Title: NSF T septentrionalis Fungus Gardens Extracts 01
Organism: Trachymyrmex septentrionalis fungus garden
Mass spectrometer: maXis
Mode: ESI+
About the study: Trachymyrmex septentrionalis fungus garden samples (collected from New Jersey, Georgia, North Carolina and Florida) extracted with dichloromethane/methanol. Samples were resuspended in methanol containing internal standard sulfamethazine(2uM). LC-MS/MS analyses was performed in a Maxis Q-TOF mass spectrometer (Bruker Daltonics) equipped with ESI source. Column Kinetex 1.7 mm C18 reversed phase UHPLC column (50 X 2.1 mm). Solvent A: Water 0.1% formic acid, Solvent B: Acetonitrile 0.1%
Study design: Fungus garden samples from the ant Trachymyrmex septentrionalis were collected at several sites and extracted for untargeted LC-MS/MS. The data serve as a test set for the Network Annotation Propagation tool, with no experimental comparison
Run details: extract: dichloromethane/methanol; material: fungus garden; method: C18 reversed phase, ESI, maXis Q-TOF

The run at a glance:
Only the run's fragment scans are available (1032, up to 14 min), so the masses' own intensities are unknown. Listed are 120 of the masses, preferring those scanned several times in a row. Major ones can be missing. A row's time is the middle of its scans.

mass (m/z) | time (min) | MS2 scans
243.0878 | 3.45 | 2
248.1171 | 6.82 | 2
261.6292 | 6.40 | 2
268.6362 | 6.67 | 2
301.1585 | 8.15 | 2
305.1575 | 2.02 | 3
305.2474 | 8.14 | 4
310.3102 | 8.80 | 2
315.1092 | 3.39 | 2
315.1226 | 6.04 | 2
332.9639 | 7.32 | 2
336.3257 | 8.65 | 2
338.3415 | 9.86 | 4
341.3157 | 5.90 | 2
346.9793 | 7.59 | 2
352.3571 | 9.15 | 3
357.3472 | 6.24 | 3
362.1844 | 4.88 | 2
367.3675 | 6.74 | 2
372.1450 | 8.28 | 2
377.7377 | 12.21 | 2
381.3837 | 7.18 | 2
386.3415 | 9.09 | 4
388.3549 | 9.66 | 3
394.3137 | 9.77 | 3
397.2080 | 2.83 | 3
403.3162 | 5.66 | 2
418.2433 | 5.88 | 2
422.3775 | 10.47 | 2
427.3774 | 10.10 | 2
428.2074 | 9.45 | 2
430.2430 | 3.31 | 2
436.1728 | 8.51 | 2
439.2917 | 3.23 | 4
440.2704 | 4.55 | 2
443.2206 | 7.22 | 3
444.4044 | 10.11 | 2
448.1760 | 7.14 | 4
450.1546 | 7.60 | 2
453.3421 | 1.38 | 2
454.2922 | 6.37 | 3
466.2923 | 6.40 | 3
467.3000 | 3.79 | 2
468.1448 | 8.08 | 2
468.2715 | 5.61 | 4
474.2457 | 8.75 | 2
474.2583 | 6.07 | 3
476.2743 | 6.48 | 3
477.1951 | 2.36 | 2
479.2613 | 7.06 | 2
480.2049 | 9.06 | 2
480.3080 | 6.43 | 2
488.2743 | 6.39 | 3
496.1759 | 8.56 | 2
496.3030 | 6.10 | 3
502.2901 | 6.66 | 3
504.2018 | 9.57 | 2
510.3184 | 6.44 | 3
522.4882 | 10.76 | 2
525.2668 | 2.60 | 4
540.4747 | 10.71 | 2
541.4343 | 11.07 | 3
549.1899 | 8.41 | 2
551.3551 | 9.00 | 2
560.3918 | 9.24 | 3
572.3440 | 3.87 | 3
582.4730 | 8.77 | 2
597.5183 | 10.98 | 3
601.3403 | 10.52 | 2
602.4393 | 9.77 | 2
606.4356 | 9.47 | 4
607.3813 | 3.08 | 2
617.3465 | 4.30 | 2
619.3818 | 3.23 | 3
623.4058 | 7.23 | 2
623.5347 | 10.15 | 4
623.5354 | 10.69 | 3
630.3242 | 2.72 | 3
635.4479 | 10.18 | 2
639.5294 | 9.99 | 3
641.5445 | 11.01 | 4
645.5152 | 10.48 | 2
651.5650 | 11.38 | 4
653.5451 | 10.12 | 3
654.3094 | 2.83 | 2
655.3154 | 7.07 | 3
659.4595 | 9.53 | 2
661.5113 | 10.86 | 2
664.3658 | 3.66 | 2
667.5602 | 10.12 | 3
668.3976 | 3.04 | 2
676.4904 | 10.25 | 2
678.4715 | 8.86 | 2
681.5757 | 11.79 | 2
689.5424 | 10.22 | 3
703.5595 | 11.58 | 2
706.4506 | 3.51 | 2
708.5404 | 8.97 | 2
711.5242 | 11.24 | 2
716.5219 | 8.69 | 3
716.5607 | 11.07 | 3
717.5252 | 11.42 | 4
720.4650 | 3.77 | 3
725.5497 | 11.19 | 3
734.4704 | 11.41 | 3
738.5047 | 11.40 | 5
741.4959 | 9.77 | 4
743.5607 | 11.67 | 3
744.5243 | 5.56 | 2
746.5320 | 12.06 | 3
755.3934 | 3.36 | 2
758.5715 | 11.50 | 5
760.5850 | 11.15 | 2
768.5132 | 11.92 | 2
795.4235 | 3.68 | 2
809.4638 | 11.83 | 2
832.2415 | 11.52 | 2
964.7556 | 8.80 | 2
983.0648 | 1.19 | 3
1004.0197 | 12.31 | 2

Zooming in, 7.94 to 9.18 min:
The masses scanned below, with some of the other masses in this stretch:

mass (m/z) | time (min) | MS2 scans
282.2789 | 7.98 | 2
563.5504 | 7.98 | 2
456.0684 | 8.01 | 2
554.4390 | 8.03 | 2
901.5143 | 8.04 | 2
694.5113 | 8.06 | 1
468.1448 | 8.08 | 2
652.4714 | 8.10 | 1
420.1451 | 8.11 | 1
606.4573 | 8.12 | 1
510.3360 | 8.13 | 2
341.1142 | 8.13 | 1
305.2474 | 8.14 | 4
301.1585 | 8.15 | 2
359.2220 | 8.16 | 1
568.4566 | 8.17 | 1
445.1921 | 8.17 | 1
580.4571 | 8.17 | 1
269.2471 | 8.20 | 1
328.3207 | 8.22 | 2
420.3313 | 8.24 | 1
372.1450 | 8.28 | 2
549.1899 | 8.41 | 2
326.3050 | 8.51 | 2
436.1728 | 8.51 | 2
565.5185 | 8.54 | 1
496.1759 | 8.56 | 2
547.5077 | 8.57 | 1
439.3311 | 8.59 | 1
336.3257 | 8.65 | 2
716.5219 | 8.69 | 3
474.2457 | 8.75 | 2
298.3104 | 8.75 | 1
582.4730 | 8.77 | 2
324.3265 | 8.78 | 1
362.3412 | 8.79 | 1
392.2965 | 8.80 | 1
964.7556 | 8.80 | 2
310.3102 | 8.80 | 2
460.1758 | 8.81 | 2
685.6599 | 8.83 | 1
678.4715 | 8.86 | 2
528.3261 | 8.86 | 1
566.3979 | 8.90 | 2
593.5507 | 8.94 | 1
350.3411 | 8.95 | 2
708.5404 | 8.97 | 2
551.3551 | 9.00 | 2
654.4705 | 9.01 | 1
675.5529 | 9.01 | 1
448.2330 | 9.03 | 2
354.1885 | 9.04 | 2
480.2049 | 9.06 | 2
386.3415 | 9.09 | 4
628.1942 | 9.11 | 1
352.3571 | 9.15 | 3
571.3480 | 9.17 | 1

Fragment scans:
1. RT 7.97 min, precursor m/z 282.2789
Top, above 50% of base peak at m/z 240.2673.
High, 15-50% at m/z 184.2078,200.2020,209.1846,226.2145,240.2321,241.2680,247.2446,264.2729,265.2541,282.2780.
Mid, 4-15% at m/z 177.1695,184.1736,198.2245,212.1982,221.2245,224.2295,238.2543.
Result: Ion formula C18H36NO+; adduct and structure open.

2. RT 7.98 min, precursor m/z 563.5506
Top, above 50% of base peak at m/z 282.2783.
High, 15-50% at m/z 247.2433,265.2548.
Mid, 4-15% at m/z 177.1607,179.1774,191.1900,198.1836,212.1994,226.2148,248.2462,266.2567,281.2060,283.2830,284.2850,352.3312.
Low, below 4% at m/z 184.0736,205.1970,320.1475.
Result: Best ion formula, uncertain: C36H71N2O2+. A better scan would help confirm this.

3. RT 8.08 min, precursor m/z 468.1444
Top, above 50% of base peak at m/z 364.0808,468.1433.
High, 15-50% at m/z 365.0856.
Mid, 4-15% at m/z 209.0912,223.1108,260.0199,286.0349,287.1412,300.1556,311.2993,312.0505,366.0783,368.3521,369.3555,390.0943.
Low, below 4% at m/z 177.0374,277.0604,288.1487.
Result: Ranked ion formulas (unconfirmed): C23H27NNaO6S+ 0.09.

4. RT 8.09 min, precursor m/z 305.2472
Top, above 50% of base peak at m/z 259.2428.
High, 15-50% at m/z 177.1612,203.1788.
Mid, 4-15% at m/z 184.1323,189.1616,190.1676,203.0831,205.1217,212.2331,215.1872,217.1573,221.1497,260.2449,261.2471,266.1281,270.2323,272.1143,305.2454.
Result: C20H33O2+; most likely C20H32O2 as [M+H]+. No structure assigned. (p = 0.77).
Peak assignments:
  203.1788 C15H23+
  205.1217 C13H17O2+
  259.2428 C19H31+ loss of CH2O2
  305.2454 C20H33O2+ precursor
Possible structures for C20H32O2 [M+H]+ (probability):
  8(14)-Abietenic acid, CC(C)C1C=C2CCC3C(C)(C(=O)O)CCCC3(C)C2CC1 0.14
  8-Abietenic acid, CC(C)C1CCC2=C(CCC3C(C)(C(=O)O)CCCC23C)C1 0.08
  Dihydroisopimaric acid, CCC1(C)CCC2C(=CCC3C(C)(C(=O)O)CCCC23C)C1 0.03
  something else 0.75

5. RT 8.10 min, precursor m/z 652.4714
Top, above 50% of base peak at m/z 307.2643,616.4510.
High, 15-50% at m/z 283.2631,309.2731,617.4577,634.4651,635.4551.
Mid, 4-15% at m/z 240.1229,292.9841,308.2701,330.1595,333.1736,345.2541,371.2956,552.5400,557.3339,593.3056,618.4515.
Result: Best ion formula, uncertain: C39H62N3O5+. A better scan would help confirm this.

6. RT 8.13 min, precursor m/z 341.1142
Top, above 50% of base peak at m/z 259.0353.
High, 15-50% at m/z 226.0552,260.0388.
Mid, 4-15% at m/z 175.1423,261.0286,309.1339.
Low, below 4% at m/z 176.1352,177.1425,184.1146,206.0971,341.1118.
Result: C19H21N2S2+; most likely C19H20N2S2 as [M+H]+. No structure assigned. (p = 0.96). Class: Benzothiazoles.
Peak assignments:
  226.0552 C13H10N2S+•
  259.0353 C13H11N2S2+ loss of C6H10
  341.1118 C19H21N2S2+ precursor

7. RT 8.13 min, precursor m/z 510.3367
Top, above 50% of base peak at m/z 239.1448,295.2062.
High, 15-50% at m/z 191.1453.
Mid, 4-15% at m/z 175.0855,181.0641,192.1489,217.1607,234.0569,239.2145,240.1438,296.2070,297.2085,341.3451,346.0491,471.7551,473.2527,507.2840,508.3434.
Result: Best ion formula, uncertain: C35H44NO2+. A better scan would help confirm this.

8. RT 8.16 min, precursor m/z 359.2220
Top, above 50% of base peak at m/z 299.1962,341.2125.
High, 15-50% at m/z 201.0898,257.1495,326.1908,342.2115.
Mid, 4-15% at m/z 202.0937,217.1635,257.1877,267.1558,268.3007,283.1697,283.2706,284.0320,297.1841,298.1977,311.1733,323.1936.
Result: Ion formula C22H31O4+; adduct and structure open.

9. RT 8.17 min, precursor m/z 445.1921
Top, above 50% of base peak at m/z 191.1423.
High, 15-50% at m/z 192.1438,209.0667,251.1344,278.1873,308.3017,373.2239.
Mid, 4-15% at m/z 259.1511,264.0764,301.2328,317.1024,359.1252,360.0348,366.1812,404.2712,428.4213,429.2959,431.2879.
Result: Best ion formula, uncertain: C30H30KO+. This ion alone may not settle the call. Much of the strong signal is not assigned to this ion.

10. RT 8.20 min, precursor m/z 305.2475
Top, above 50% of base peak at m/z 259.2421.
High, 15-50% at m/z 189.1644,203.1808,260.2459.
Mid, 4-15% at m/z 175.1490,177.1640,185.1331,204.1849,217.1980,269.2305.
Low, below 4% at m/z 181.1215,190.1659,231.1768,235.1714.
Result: C20H33O2+; most likely C20H32O2 as [M+H]+. No structure assigned. A better scan would help confirm this. (p = 0.71).
Peak assignments:
  177.1640 C13H21+
  189.1644 C14H21+
  259.2421 C19H31+ loss of CH2O2
Possible structures for C20H32O2 [M+H]+ (probability):
  8(14)-Abietenic acid, CC(C)C1C=C2CCC3C(C)(C(=O)O)CCCC3(C)C2CC1 0.16
  CCC1(C)C=C2CCC3C(C)(C(=O)O)CCCC3(C)C2CC1 0.04
  8-Abietenic acid, CC(C)C1CCC2=C(CCC3C(C)(C(=O)O)CCCC23C)C1 0.04
  something else 0.76

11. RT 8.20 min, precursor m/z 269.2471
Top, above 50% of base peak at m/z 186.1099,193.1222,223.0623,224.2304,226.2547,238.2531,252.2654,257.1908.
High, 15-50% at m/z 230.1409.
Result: Ion formula C17H33O2+; adduct and structure open. A better scan would help confirm this. Much of the strong signal is not assigned to this ion.

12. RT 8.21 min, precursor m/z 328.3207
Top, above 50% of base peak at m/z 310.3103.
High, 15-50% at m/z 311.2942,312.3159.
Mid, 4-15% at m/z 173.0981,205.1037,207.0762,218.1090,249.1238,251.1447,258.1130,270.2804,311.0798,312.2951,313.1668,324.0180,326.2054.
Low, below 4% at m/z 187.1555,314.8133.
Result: [M+H]+ of C20H41NO2; a weak lead is NAE 18:0, CCCCCCCCCCCCCCCCCC(=O)NCCO or something close to it. (p = 0.51).
Peak assignments:
  310.3103 C20H40NO+ loss of H2O
  311.2942 C20H39O2+ loss of NH3
Possible structures for C20H41NO2 [M+H]+ (probability):
  NAE 18:0, CCCCCCCCCCCCCCCCCC(=O)NCCO 0.34
  N,N-Dimethylsphingosine, CCCCCCCCCCCCCC=CC(O)C(CO)N(C)C 0.04
  something else 0.62

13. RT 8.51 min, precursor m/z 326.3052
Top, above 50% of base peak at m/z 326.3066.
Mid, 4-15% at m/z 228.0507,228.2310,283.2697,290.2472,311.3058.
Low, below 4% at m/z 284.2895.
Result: Best ion formula, uncertain: C20H40NO2+.

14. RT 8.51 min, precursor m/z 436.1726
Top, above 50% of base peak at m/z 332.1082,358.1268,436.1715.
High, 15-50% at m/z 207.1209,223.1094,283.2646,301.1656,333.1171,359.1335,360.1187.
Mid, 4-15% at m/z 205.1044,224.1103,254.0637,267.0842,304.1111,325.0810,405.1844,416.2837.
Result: Precursor loses C6H6 to 358.1268. Ranked ion formulas (unconfirmed): C21H30N3O3S2+ 0.11.

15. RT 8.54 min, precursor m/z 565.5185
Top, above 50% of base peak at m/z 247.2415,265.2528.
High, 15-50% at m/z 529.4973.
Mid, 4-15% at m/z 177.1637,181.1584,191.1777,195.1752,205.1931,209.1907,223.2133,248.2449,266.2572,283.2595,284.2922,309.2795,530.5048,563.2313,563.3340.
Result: Ion formula C36H69O4+; adduct and structure open. (p = 1.00). Class: Fatty Acyls.
Peak assignments:
  177.1637 C13H21+
  181.1584 C12H21O+
  209.1907 C14H25O+
  247.2415 C18H31+
  265.2528 C18H33O+
  309.2795 C20H37O2+
  529.4973 C36H65O2+ loss of 2 H2O

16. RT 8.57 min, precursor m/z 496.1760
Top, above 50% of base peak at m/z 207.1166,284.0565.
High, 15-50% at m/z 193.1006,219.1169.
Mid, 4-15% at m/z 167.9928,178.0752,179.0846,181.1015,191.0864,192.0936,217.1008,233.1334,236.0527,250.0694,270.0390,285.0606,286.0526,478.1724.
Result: Ranked ion formulas (unconfirmed): C25H31NNaO6S+ 0.15.

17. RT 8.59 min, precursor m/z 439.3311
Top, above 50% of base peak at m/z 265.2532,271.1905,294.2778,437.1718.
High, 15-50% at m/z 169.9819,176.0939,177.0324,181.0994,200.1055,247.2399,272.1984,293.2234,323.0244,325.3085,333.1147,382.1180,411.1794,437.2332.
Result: Best ion formula, uncertain: C28H43N2O2+.

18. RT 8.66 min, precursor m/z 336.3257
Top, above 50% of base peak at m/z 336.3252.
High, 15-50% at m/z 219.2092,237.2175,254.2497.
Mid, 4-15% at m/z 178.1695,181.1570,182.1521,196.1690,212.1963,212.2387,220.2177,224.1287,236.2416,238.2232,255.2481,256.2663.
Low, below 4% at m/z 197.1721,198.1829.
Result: Ion formula C22H42NO+; adduct and structure open. A better scan would help confirm this.

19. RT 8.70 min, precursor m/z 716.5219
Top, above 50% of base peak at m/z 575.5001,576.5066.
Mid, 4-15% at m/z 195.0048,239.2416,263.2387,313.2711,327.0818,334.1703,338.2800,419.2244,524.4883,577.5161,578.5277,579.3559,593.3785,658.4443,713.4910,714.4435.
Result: Level 3: PE 34:2 | C39H74NO8P | [M+H]+.
Peak assignments:
  195.0048 C5H8O6P+
  338.2800 C17H41NO3P+
  575.5001 C37H67O4+
  577.5161 C37H69O4+
  658.4443 C35H65NO8P+ loss of C4H10

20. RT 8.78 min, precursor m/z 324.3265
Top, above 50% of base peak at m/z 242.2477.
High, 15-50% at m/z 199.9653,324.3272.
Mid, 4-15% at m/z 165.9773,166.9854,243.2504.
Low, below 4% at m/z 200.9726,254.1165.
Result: C21H42NO+; most likely C21H41NO as [M+H]+. No structure assigned. (p = 0.81).
Peak assignments:
  242.2477 C15H32NO+ loss of C6H10
  324.3272 C21H42NO+ precursor
Possible structures for C21H41NO [M+H]+ (probability):
  CCCCCCCCCCCCCCC(=O)NC1CCCCC1 (in silico) 0.15
  something else 0.85

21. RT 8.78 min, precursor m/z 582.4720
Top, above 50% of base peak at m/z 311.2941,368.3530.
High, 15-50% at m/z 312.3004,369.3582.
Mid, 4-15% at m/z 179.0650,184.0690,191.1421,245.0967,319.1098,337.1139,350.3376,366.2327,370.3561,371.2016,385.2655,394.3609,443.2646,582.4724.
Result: Best ion formula, uncertain: C34H64NO6+. (p = 0.62).
Peak assignments:
  191.1421 C13H19O+
  311.2941 C20H39O2+
  368.3530 C23H46NO2+
  582.4724 C34H64NO6+ precursor

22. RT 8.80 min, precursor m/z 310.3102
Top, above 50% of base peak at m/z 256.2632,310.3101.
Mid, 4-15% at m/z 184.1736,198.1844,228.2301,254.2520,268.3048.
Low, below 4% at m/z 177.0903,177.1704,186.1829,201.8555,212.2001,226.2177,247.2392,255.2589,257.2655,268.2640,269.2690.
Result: C20H40NO+; most likely C20H39NO as [M+H]+. No structure assigned. (p = 0.84).
Peak assignments:
  198.1844 C12H24NO+
  212.2001 C13H26NO+ loss of C7H14
  256.2632 C16H34NO+ loss of C4H6
  268.2640 C17H34NO+ loss of C3H6
  310.3101 C20H40NO+ precursor

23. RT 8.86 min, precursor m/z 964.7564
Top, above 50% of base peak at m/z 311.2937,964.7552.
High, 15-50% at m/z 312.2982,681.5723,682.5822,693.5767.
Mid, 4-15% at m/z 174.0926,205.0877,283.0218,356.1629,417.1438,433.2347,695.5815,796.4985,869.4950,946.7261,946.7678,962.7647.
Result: Best ion formula, uncertain: C58H103NNaO8+. This ion alone may not settle the call. (p = 0.61).
Peak assignments:
  205.0877 C15H11N+•
  311.2937 C20H39O2+
  693.5767 C44H78NaO4+
  964.7552 C58H103NNaO8+ precursor

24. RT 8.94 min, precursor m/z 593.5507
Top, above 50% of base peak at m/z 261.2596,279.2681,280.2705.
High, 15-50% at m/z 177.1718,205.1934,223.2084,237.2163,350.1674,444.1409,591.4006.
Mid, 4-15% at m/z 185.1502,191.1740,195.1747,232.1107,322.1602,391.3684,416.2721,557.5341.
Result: Best ion formula, uncertain: C38H73O4+.

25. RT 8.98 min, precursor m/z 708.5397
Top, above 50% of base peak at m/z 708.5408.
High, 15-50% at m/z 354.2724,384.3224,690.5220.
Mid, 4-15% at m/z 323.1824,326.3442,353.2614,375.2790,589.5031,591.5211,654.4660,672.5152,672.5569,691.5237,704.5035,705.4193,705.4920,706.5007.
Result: Best ion formula, uncertain: C41H74NO8+. This ion alone may not settle the call.

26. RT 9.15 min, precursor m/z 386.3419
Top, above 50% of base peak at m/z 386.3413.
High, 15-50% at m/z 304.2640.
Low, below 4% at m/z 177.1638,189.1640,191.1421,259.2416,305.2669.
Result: C26H44NO+; most likely C26H43NO as [M+H]+. No structure assigned. (p = 0.94).
Peak assignments:
  177.1638 C13H21+
  189.1640 C14H21+
  191.1421 C13H19O+
  259.2416 C19H31+
  304.2640 C20H34NO+ loss of C6H10
  386.3413 C26H44NO+ precursor
Possible structures for C26H43NO [M+H]+ (probability):
  CC1CCC2C(CCC3C2CCC2(C)C(C(=O)NC4CCCCC4)CCC32)C1 0.05
  CCC1(C)CC=C2C(CCC3C(C)(C(=O)NC4CCCCC4)CCCC23C)C1 (in silico) 0.05
  C=C1CCC2C(CC)(CCC3C(C)(C(=O)NC4CCCCC4)CCCC23C)C1 0.03
  something else 0.87

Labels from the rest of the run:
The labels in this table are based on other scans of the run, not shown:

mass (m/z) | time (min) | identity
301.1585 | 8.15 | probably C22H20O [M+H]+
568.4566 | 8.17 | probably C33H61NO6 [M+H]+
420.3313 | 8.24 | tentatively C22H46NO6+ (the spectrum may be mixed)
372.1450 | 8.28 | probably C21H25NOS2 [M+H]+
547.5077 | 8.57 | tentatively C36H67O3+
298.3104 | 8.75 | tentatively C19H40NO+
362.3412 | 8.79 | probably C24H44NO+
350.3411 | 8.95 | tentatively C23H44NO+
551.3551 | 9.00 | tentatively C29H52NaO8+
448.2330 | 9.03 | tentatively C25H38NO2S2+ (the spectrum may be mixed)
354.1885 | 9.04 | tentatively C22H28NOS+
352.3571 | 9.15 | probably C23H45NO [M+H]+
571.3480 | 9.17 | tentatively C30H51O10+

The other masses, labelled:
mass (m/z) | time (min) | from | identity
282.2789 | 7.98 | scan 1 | probably C18H36NO+
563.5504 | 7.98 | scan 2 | tentatively C36H71N2O2+
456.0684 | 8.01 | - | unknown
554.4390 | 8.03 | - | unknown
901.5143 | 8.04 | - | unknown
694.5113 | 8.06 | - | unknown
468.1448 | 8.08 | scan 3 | unknown
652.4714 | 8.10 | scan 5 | tentatively C39H62N3O5+
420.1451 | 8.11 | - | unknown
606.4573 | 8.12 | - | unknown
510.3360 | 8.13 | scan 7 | tentatively C35H44NO2+
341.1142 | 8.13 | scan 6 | probably C19H20N2S2 [M+H]+
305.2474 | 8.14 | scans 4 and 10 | probably C20H32O2 [M+H]+
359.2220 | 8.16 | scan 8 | probably C22H31O4+
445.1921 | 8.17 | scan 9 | tentatively C30H30KO+ (the spectrum may be mixed)
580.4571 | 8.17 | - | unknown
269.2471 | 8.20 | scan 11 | probably C17H33O2+ (the spectrum may be mixed)
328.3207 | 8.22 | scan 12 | tentatively NAE 18:0 or an isomer, C20H41NO2 [M+H]+
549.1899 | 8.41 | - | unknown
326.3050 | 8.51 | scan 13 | tentatively C20H40NO2+
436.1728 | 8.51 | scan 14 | unknown
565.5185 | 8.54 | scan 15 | C36H69O4+
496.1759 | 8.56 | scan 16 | unknown
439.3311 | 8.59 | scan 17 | tentatively C28H43N2O2+
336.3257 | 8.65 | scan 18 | probably C22H42NO+
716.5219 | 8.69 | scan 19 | PE 34:2, C39H74NO8P [M+H]+
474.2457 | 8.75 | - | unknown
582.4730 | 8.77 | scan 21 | tentatively C34H64NO6+
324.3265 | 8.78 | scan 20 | probably C21H41NO [M+H]+
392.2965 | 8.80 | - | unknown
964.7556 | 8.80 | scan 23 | tentatively C58H103NNaO8+
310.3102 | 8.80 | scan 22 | probably C20H39NO [M+H]+
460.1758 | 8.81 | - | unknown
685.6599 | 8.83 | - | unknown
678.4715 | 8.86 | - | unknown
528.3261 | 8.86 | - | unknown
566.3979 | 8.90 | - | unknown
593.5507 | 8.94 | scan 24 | tentatively C38H73O4+
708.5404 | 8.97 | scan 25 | tentatively C41H74NO8+
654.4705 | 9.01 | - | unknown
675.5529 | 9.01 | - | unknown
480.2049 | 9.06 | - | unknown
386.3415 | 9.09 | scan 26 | probably C26H43NO [M+H]+
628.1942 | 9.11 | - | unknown